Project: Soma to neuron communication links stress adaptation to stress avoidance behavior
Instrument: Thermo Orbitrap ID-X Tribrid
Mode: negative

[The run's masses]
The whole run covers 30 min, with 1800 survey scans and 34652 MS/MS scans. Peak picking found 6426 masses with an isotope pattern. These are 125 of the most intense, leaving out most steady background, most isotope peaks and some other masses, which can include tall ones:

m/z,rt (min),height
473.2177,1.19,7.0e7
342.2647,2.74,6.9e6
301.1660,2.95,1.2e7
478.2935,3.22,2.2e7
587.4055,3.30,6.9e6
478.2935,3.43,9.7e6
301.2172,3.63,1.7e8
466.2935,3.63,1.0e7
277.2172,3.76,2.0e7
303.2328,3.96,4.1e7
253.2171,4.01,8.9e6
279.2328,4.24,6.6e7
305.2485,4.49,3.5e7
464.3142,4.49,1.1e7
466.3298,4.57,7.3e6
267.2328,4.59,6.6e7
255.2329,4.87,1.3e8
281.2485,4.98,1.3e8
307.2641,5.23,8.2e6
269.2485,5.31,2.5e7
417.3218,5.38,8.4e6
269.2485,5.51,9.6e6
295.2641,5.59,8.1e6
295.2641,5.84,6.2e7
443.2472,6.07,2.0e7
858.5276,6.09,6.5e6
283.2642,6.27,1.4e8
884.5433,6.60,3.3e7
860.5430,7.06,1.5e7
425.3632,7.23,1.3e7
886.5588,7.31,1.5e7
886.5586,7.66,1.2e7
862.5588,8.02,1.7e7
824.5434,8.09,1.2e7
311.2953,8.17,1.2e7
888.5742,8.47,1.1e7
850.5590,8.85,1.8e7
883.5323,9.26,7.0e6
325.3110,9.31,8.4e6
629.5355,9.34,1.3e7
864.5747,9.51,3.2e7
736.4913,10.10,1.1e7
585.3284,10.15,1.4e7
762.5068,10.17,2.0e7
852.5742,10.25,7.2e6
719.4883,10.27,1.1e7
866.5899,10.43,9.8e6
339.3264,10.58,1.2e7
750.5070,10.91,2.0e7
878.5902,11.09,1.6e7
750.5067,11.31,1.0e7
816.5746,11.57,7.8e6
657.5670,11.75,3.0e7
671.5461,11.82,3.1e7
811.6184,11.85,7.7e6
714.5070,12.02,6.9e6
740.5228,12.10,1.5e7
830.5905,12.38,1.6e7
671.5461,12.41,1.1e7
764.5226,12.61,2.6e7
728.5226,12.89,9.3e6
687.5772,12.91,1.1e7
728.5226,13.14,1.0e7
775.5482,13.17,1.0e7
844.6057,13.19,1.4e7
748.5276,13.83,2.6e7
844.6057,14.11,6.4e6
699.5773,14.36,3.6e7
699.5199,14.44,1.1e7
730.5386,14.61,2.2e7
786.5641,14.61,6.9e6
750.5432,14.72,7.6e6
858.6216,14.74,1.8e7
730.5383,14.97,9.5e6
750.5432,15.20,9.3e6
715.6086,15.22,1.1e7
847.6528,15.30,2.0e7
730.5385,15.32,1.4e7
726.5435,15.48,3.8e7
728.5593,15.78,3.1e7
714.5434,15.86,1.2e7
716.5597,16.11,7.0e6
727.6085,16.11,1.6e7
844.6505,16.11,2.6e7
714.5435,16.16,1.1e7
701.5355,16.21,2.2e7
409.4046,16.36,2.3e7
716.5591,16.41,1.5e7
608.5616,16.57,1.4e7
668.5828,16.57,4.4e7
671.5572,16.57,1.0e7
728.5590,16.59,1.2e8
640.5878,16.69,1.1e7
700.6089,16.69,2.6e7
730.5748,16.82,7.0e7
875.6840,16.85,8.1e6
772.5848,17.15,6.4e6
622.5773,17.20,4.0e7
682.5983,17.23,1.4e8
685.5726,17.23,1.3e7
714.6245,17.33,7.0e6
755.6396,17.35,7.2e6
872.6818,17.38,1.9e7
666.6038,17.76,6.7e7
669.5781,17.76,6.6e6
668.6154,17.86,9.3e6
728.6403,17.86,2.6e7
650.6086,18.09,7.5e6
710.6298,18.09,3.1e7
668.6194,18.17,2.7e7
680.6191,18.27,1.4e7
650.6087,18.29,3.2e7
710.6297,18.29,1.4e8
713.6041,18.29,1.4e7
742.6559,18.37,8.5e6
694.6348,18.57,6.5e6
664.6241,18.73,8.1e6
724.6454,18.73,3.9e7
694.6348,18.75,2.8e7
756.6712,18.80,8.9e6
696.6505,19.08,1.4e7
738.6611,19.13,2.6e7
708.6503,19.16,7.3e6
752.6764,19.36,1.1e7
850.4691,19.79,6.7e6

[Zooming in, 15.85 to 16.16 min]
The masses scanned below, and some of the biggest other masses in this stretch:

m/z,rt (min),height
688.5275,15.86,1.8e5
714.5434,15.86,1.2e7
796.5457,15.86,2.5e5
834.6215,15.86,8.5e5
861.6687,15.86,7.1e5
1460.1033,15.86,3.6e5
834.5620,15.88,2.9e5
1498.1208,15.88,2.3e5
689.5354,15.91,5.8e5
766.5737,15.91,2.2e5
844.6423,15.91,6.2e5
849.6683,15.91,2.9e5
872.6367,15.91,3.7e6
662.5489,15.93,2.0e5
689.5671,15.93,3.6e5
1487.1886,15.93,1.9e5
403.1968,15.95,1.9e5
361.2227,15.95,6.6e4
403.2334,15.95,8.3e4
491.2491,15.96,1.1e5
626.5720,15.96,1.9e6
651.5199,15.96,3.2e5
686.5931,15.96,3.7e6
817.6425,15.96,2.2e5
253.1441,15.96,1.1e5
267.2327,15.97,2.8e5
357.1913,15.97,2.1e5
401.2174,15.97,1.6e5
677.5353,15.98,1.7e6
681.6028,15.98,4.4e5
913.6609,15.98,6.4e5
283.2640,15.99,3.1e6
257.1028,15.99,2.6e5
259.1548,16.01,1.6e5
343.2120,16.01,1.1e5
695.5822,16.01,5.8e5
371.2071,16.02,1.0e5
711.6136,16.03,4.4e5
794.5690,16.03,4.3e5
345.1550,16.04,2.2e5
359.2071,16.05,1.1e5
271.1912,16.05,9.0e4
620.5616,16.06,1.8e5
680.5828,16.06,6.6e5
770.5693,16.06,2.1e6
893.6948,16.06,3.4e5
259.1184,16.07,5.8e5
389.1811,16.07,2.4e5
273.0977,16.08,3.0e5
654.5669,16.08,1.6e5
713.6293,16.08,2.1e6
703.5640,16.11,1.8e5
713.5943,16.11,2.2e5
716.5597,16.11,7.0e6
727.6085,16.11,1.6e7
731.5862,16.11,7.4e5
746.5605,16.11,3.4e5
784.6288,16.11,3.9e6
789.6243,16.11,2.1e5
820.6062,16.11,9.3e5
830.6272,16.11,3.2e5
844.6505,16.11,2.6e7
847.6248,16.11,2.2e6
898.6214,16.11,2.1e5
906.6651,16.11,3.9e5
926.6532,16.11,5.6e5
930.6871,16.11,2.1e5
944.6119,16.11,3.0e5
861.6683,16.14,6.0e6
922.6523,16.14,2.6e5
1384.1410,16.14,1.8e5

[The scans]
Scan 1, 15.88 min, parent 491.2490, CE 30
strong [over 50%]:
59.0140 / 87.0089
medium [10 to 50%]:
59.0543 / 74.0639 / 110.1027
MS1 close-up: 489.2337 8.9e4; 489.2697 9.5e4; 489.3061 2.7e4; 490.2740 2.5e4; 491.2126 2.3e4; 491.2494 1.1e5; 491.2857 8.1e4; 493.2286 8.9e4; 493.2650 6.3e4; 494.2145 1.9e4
The ion is C23H39O11-. Another ion of the same compound would help confirm this.
Peak assignments: 87.0089 C3H3O3- | 59.0140 C2H3O2-

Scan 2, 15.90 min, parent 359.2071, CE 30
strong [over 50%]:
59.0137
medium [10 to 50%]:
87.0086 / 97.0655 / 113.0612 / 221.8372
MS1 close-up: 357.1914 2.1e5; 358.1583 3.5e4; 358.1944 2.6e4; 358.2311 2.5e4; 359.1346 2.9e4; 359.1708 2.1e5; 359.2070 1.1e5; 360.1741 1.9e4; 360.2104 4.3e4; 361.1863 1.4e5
The ion is C18H31O7-.
Peak assignments: 113.0612 C6H9O2- | 97.0655 C6H9O- | 87.0086 C3H3O3- | 59.0137 C2H3O2-

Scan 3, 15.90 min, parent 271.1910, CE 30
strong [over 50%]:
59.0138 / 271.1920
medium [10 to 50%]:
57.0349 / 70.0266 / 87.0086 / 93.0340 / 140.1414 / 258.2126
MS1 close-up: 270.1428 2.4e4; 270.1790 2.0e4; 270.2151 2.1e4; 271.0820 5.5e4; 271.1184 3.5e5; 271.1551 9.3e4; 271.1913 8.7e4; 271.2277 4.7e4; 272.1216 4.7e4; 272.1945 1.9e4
The ion is C15H27O4-.
Peak assignments: 271.1920 C15H27O4- precursor | 93.0340 C6H5O- | 87.0086 C3H3O3- | 59.0138 C2H3O2- | 57.0349 C3H5O-

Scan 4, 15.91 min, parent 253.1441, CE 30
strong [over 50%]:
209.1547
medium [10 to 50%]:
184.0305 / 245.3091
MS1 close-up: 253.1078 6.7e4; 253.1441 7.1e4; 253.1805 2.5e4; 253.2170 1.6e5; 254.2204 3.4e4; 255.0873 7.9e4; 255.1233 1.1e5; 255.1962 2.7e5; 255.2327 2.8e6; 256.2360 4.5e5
The ion is C14H21O4-.
Peak assignments: 209.1547 C13H21O2- loss of CO2

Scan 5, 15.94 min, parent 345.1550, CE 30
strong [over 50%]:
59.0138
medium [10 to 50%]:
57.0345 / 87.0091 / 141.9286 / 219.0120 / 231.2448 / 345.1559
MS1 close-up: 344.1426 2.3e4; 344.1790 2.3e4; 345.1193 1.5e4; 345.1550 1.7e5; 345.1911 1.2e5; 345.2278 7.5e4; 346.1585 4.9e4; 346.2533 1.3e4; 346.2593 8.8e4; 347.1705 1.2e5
The ion is C16H25O8-.
Peak assignments: 345.1559 C16H25O8- precursor | 87.0091 C3H3O3- | 59.0138 C2H3O2- | 57.0345 C3H5O-

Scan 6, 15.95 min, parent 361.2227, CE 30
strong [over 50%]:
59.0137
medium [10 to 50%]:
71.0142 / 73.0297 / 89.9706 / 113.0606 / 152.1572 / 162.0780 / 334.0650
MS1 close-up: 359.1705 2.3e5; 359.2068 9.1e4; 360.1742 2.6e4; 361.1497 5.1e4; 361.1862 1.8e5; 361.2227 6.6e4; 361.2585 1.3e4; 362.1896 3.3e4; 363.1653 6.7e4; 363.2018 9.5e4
The ion is C18H33O7-.
Peak assignments: 113.0606 C6H9O2- | 73.0297 C3H5O2- | 71.0142 C3H3O2- | 59.0137 C2H3O2-

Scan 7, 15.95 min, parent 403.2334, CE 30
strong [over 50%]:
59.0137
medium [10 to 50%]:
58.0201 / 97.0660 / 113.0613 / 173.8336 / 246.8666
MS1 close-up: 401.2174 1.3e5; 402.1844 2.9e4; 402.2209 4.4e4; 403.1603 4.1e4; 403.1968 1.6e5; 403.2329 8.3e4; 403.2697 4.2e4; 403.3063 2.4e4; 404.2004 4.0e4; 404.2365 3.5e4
The ion is C20H35O8-.
Peak assignments: 113.0613 C6H9O2- | 97.0660 C6H9O- | 59.0137 C2H3O2-

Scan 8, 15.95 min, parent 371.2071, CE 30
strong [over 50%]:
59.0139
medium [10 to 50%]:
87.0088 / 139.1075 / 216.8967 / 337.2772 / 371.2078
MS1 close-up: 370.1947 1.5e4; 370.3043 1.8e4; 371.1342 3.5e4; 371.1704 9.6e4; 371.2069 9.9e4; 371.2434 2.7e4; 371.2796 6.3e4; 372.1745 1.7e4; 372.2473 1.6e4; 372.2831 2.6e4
The ion is C19H31O7-.
Peak assignments: 371.2078 C19H31O7- precursor | 87.0088 C3H3O3- | 59.0139 C2H3O2-

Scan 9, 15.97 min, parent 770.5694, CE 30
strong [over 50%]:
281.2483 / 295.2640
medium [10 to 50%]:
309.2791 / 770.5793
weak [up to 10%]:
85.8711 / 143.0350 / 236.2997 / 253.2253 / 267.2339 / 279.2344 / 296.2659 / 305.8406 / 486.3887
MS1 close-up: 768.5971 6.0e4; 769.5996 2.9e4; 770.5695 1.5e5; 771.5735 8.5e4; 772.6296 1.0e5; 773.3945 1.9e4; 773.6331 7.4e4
C43H81NO8P-; most likely C43H82NO8P as [M-H]-. No structure assigned. Class: Glycerophospholipids.
Peak assignments: 770.5793 C43H81NO8P- precursor | 309.2791 C20H37O2- | 295.2640 C19H35O2- | 281.2483 C18H33O2- | 143.0350 C6H7O4-

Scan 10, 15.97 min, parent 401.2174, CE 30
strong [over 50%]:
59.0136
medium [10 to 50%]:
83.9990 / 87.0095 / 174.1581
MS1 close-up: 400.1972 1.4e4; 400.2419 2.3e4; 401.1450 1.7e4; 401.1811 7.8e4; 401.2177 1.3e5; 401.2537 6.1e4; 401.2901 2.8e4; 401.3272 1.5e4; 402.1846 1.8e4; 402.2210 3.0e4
The ion is C20H33O8-.
Peak assignments: 87.0095 C3H3O3- | 59.0136 C2H3O2-

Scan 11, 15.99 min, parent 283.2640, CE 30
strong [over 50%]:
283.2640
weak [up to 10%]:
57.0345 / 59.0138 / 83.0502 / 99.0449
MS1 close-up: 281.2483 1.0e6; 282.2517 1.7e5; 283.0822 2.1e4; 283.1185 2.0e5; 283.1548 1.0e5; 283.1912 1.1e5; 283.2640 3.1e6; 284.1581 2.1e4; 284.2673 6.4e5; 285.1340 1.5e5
The ion is C18H35O2-. May be an in-source fragment.
Peak assignments: 283.2640 C18H35O2- precursor | 99.0449 C5H7O2- | 83.0502 C5H7O- | 59.0138 C2H3O2- | 57.0345 C3H5O-

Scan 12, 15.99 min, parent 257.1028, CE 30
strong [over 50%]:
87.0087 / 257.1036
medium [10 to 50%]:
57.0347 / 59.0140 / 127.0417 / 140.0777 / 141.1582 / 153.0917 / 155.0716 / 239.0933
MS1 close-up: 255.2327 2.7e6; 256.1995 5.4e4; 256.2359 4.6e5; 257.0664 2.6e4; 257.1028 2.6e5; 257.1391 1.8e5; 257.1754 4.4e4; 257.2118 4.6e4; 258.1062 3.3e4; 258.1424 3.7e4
The ion is C12H17O6-.
Peak assignments: 257.1036 C12H17O6- precursor | 239.0933 C12H15O5- loss of H2O | 155.0716 C8H11O3- | 153.0917 C9H13O2- | 87.0087 C3H3O3- | 59.0140 C2H3O2- | 57.0347 C3H5O-

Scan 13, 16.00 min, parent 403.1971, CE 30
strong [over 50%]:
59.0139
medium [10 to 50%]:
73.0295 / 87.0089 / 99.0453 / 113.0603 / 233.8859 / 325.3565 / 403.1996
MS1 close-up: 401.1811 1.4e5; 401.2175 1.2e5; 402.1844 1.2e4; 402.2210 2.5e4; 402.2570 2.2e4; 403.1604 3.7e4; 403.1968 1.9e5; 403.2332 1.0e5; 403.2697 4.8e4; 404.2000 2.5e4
Ion formula probably C19H31O9-.
Peak assignments: 403.1996 C19H31O9- precursor | 113.0603 C6H9O2- | 99.0453 C5H7O2- | 87.0089 C3H3O3- | 73.0295 C3H5O2- | 59.0139 C2H3O2-

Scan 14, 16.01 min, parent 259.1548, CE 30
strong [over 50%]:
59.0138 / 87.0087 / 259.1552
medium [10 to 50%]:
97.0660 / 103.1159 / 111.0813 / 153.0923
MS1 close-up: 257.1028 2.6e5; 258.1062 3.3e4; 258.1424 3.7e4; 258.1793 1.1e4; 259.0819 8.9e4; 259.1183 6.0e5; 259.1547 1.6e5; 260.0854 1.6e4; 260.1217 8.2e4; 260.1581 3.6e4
The ion is C13H23O5-.
Peak assignments: 259.1552 C13H23O5- precursor | 153.0923 C9H13O2- | 111.0813 C7H11O- | 97.0660 C6H9O- | 87.0087 C3H3O3- | 59.0138 C2H3O2-

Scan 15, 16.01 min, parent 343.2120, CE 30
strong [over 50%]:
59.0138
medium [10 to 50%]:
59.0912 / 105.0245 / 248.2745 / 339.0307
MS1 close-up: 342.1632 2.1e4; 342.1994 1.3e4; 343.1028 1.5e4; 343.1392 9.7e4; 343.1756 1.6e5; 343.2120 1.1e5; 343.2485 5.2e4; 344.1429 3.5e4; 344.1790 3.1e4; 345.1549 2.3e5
The ion is C18H31O6-.
Peak assignments: 59.0138 C2H3O2-

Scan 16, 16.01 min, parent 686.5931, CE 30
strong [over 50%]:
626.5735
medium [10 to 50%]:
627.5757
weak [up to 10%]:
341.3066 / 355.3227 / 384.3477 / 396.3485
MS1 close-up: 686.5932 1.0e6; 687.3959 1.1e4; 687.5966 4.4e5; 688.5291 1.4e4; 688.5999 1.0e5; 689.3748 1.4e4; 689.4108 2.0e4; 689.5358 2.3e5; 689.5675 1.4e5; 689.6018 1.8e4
The ion is C40H80NO7-. Class: Sphingolipids.
Peak assignments: 626.5735 C38H76NO5- loss of C2H4O2 | 396.3485 C24H46NO3- | 384.3477 C23H46NO3- | 341.3066 C21H41O3-

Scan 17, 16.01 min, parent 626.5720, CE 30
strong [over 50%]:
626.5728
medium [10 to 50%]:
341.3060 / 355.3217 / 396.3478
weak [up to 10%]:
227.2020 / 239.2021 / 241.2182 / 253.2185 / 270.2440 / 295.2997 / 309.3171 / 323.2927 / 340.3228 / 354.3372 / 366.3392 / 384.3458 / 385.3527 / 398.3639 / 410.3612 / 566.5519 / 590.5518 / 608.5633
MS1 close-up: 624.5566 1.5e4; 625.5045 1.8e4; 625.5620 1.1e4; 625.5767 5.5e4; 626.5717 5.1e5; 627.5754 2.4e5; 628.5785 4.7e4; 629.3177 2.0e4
Comes out with scan 16, and together they fit one molecule, C38H77NO5, as [M+CH3COO]- there and [M-H]- here. So this ion is probably C38H76NO5-.
Peak assignments: 626.5728 C38H76NO5- precursor | 608.5633 C38H74NO4- loss of H2O | 590.5518 C38H72NO3- loss of 2 H2O | 566.5519 C36H72NO3- loss of C2H4O2 | 398.3639 C24H48NO3- | 396.3478 C24H46NO3- | 355.3217 C22H43O3- | 354.3372 C22H44NO2- | 341.3060 C21H41O3- | 340.3228 C21H42NO2- | 309.3171 C21H41O- | 295.2997 C20H39O- | 270.2440 C16H32NO2- | 239.2021 C15H27O2- | 227.2020 C14H27O2-

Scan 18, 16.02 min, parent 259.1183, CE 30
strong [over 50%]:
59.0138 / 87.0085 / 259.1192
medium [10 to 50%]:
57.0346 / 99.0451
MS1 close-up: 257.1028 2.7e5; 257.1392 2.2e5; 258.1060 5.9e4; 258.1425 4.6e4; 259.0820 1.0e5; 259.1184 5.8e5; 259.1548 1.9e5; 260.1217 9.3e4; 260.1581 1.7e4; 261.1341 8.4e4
The ion is C12H19O6-.
Peak assignments: 259.1192 C12H19O6- precursor | 99.0451 C5H7O2- | 87.0085 C3H3O3- | 59.0138 C2H3O2- | 57.0346 C3H5O-

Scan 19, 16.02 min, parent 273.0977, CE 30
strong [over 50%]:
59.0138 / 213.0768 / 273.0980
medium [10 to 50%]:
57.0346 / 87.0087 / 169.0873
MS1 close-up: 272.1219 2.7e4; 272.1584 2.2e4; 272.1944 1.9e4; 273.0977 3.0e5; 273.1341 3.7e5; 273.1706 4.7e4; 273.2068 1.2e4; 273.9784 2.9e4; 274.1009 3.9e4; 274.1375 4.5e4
The ion is C12H17O7-.
Peak assignments: 273.0980 C12H17O7- precursor | 213.0768 C10H13O5- loss of C2H4O2 | 169.0873 C9H13O3- | 87.0087 C3H3O3- | 59.0138 C2H3O2- | 57.0346 C3H5O-

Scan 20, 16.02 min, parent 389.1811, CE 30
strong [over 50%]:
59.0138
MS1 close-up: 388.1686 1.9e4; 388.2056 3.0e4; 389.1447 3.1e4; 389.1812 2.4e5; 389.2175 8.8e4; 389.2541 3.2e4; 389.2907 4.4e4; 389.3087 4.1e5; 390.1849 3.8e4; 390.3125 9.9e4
The ion is C18H29O9-.
Peak assignments: 59.0138 C2H3O2-

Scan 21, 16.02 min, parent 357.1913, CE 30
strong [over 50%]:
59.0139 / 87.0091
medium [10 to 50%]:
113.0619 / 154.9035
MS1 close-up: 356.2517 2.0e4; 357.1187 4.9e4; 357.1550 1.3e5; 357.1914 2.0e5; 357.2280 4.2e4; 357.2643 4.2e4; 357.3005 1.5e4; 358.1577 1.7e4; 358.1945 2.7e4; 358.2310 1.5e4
The ion is C18H29O7-.
Peak assignments: 87.0091 C3H3O3- | 59.0139 C2H3O2-

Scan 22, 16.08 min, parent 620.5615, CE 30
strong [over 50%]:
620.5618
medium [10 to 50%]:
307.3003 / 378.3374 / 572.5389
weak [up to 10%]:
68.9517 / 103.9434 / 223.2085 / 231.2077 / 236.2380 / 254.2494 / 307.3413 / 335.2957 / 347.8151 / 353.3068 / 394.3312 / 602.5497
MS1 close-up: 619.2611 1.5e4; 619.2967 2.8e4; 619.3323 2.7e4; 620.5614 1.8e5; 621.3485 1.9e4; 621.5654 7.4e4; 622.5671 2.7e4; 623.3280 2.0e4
Lipid Cer 39:2;O3 (C39H75NO4, [M-H]-); chains and positions are not fixed.
Peak assignments: 620.5618 C39H74NO4- precursor | 602.5497 C39H72NO3- loss of H2O | 378.3374 C24H44NO2- | 353.3068 C22H41O3- | 335.2957 C22H39O2- | 307.3003 C21H39O- | 254.2494 C16H32NO- | 236.2380 C16H30N-

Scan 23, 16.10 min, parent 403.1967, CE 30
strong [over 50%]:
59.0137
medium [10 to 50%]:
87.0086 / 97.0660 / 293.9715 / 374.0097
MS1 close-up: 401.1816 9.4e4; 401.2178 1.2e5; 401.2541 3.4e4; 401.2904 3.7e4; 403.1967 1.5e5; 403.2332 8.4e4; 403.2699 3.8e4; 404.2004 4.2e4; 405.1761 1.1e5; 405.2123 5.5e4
Ion formula probably C19H31O9-.
Peak assignments: 97.0660 C6H9O- | 87.0086 C3H3O3- | 59.0137 C2H3O2-

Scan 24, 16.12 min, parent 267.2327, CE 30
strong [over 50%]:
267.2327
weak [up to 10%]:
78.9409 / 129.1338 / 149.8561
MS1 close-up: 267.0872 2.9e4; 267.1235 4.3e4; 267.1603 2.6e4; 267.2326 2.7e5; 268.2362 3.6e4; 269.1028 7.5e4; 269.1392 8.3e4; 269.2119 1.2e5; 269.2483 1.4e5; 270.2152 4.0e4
The ion is C17H31O2-. May be an in-source fragment.

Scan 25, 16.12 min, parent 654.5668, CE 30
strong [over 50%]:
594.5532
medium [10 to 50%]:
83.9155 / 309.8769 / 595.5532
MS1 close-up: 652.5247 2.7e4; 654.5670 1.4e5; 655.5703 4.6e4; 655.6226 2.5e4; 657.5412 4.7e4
Ion formula probably C39H76NO6-. Much of the strong signal is not assigned to this ion.

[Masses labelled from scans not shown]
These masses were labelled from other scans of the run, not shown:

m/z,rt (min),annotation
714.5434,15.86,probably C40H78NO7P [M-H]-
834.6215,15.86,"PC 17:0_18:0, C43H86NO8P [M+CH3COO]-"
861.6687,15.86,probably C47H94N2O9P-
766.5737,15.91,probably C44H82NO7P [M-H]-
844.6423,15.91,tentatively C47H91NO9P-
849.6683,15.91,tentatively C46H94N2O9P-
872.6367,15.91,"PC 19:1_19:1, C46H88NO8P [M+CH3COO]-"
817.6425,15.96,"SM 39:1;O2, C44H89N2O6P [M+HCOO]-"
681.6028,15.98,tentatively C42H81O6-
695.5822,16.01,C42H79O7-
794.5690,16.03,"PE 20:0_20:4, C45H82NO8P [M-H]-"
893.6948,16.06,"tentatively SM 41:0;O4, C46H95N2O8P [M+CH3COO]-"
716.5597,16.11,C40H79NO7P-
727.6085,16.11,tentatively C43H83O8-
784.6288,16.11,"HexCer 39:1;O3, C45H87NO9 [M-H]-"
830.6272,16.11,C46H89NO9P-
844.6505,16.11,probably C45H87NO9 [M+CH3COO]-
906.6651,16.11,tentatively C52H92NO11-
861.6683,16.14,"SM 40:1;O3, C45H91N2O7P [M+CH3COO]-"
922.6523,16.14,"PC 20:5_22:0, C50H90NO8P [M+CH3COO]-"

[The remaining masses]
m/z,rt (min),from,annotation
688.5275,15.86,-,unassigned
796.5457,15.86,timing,probably [M-H+CH3COONa]- of the molecule that gives 714.5434 (C40H78NO7P)
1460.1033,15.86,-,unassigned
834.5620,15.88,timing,probably [M-H+HCOONa]- of the molecule that gives 766.5737 (C44H82NO7P)
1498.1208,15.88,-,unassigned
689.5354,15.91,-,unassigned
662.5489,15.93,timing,probably [M+Cl]- of the molecule that gives 686.5931 (C38H77NO5)
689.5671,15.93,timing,probably [M+NO3]- of the molecule that gives 686.5931 (C38H77NO5)
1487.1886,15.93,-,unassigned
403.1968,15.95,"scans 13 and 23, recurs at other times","tentatively C19H31O9- (perhaps background, or a peak's tail)"
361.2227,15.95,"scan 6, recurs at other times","C18H33O7- (perhaps background, or a peak's tail)"
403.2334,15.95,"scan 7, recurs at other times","C20H35O8- (perhaps background, or a peak's tail)"
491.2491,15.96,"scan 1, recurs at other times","probably C23H39O11- (perhaps background, or a peak's tail)"
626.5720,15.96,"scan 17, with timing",probably [M-H]- of the molecule that gives 686.5931 (C38H77NO5)
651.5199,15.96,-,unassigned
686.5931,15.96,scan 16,"C40H80NO7-, which with 626.5720, 662.5489 and 689.5671 fits [M+CH3COO]- of C38H77NO5"
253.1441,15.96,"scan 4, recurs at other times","C14H21O4- (perhaps background, or a peak's tail)"
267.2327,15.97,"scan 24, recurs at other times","probably C17H31O2- (perhaps background, or a peak's tail)"
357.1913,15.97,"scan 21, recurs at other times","C18H29O7- (perhaps background, or a peak's tail)"
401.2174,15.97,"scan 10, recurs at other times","C20H33O8- (perhaps background, or a peak's tail)"
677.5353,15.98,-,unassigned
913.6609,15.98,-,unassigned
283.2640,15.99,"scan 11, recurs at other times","C18H35O2- (perhaps background, or a peak's tail)"
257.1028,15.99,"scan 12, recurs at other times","C12H17O6- (perhaps background, or a peak's tail)"
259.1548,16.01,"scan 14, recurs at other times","C13H23O5- (perhaps background, or a peak's tail)"
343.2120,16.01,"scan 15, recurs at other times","C18H31O6- (perhaps background, or a peak's tail)"
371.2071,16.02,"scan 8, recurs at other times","C19H31O7- (perhaps background, or a peak's tail)"
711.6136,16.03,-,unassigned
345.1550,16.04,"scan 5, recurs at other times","C16H25O8- (perhaps background, or a peak's tail)"
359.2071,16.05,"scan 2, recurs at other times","C18H31O7- (perhaps background, or a peak's tail)"
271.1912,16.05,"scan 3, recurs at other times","C15H27O4- (perhaps background, or a peak's tail)"
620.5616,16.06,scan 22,"Cer 39:2;O3, C39H75NO4 [M-H]-"
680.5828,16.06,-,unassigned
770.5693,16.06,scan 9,probably C43H82NO8P [M-H]-
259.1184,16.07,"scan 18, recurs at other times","C12H19O6- (perhaps background, or a peak's tail)"
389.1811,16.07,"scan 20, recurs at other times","C18H29O9- (perhaps background, or a peak's tail)"
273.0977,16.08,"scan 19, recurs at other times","C12H17O7- (perhaps background, or a peak's tail)"
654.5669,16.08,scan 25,tentatively C39H76NO6- (the spectrum may be mixed)
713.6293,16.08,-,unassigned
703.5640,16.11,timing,probably [M+Cl]- of the molecule that gives 727.6085 (tentatively C41H80O6)
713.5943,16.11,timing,probably [M+HCOO]- of the molecule that gives 727.6085 (tentatively C41H80O6)
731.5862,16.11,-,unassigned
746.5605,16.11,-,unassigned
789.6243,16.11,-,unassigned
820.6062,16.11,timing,probably [M+Cl]- of the molecule that gives 784.6288 (HexCer 39:1;O3)
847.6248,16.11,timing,probably [M+NO3]- of the molecule that gives 784.6288 (HexCer 39:1;O3)
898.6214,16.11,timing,probably [M+CF3COO]- of the molecule that gives 784.6288 (HexCer 39:1;O3)
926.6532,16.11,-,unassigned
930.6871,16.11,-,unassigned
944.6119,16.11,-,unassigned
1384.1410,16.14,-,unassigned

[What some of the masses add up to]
- At 15.86 min, 2 masses probably come from one molecule, C40H78NO7P: 714.5434 [M-H]- and 796.5457 [M-H+CH3COONa]-.
- At 15.91 min, 2 masses probably come from one molecule, C44H82NO7P: 766.5737 [M-H]- and 834.5620 [M-H+HCOONa]-.
- At 15.96 min, 4 masses probably come from one molecule, C38H77NO5: 686.5931 [M+CH3COO]-, 626.5720 [M-H]-, 662.5489 [M+Cl]- and 689.5671 [M+NO3]-.
- At 16.11 min, 4 masses probably come from one molecule, HexCer 39:1;O3 (C45H87NO9): 784.6288 [M-H]-, 820.6062 [M+Cl]-, 847.6248 [M+NO3]- and 898.6214 [M+CF3COO]-.
- At 16.11 min, 3 masses probably come from one molecule, C41H80O6: 727.6085 [M+CH3COO]-, 713.5943 [M+HCOO]- and 703.5640 [M+Cl]-.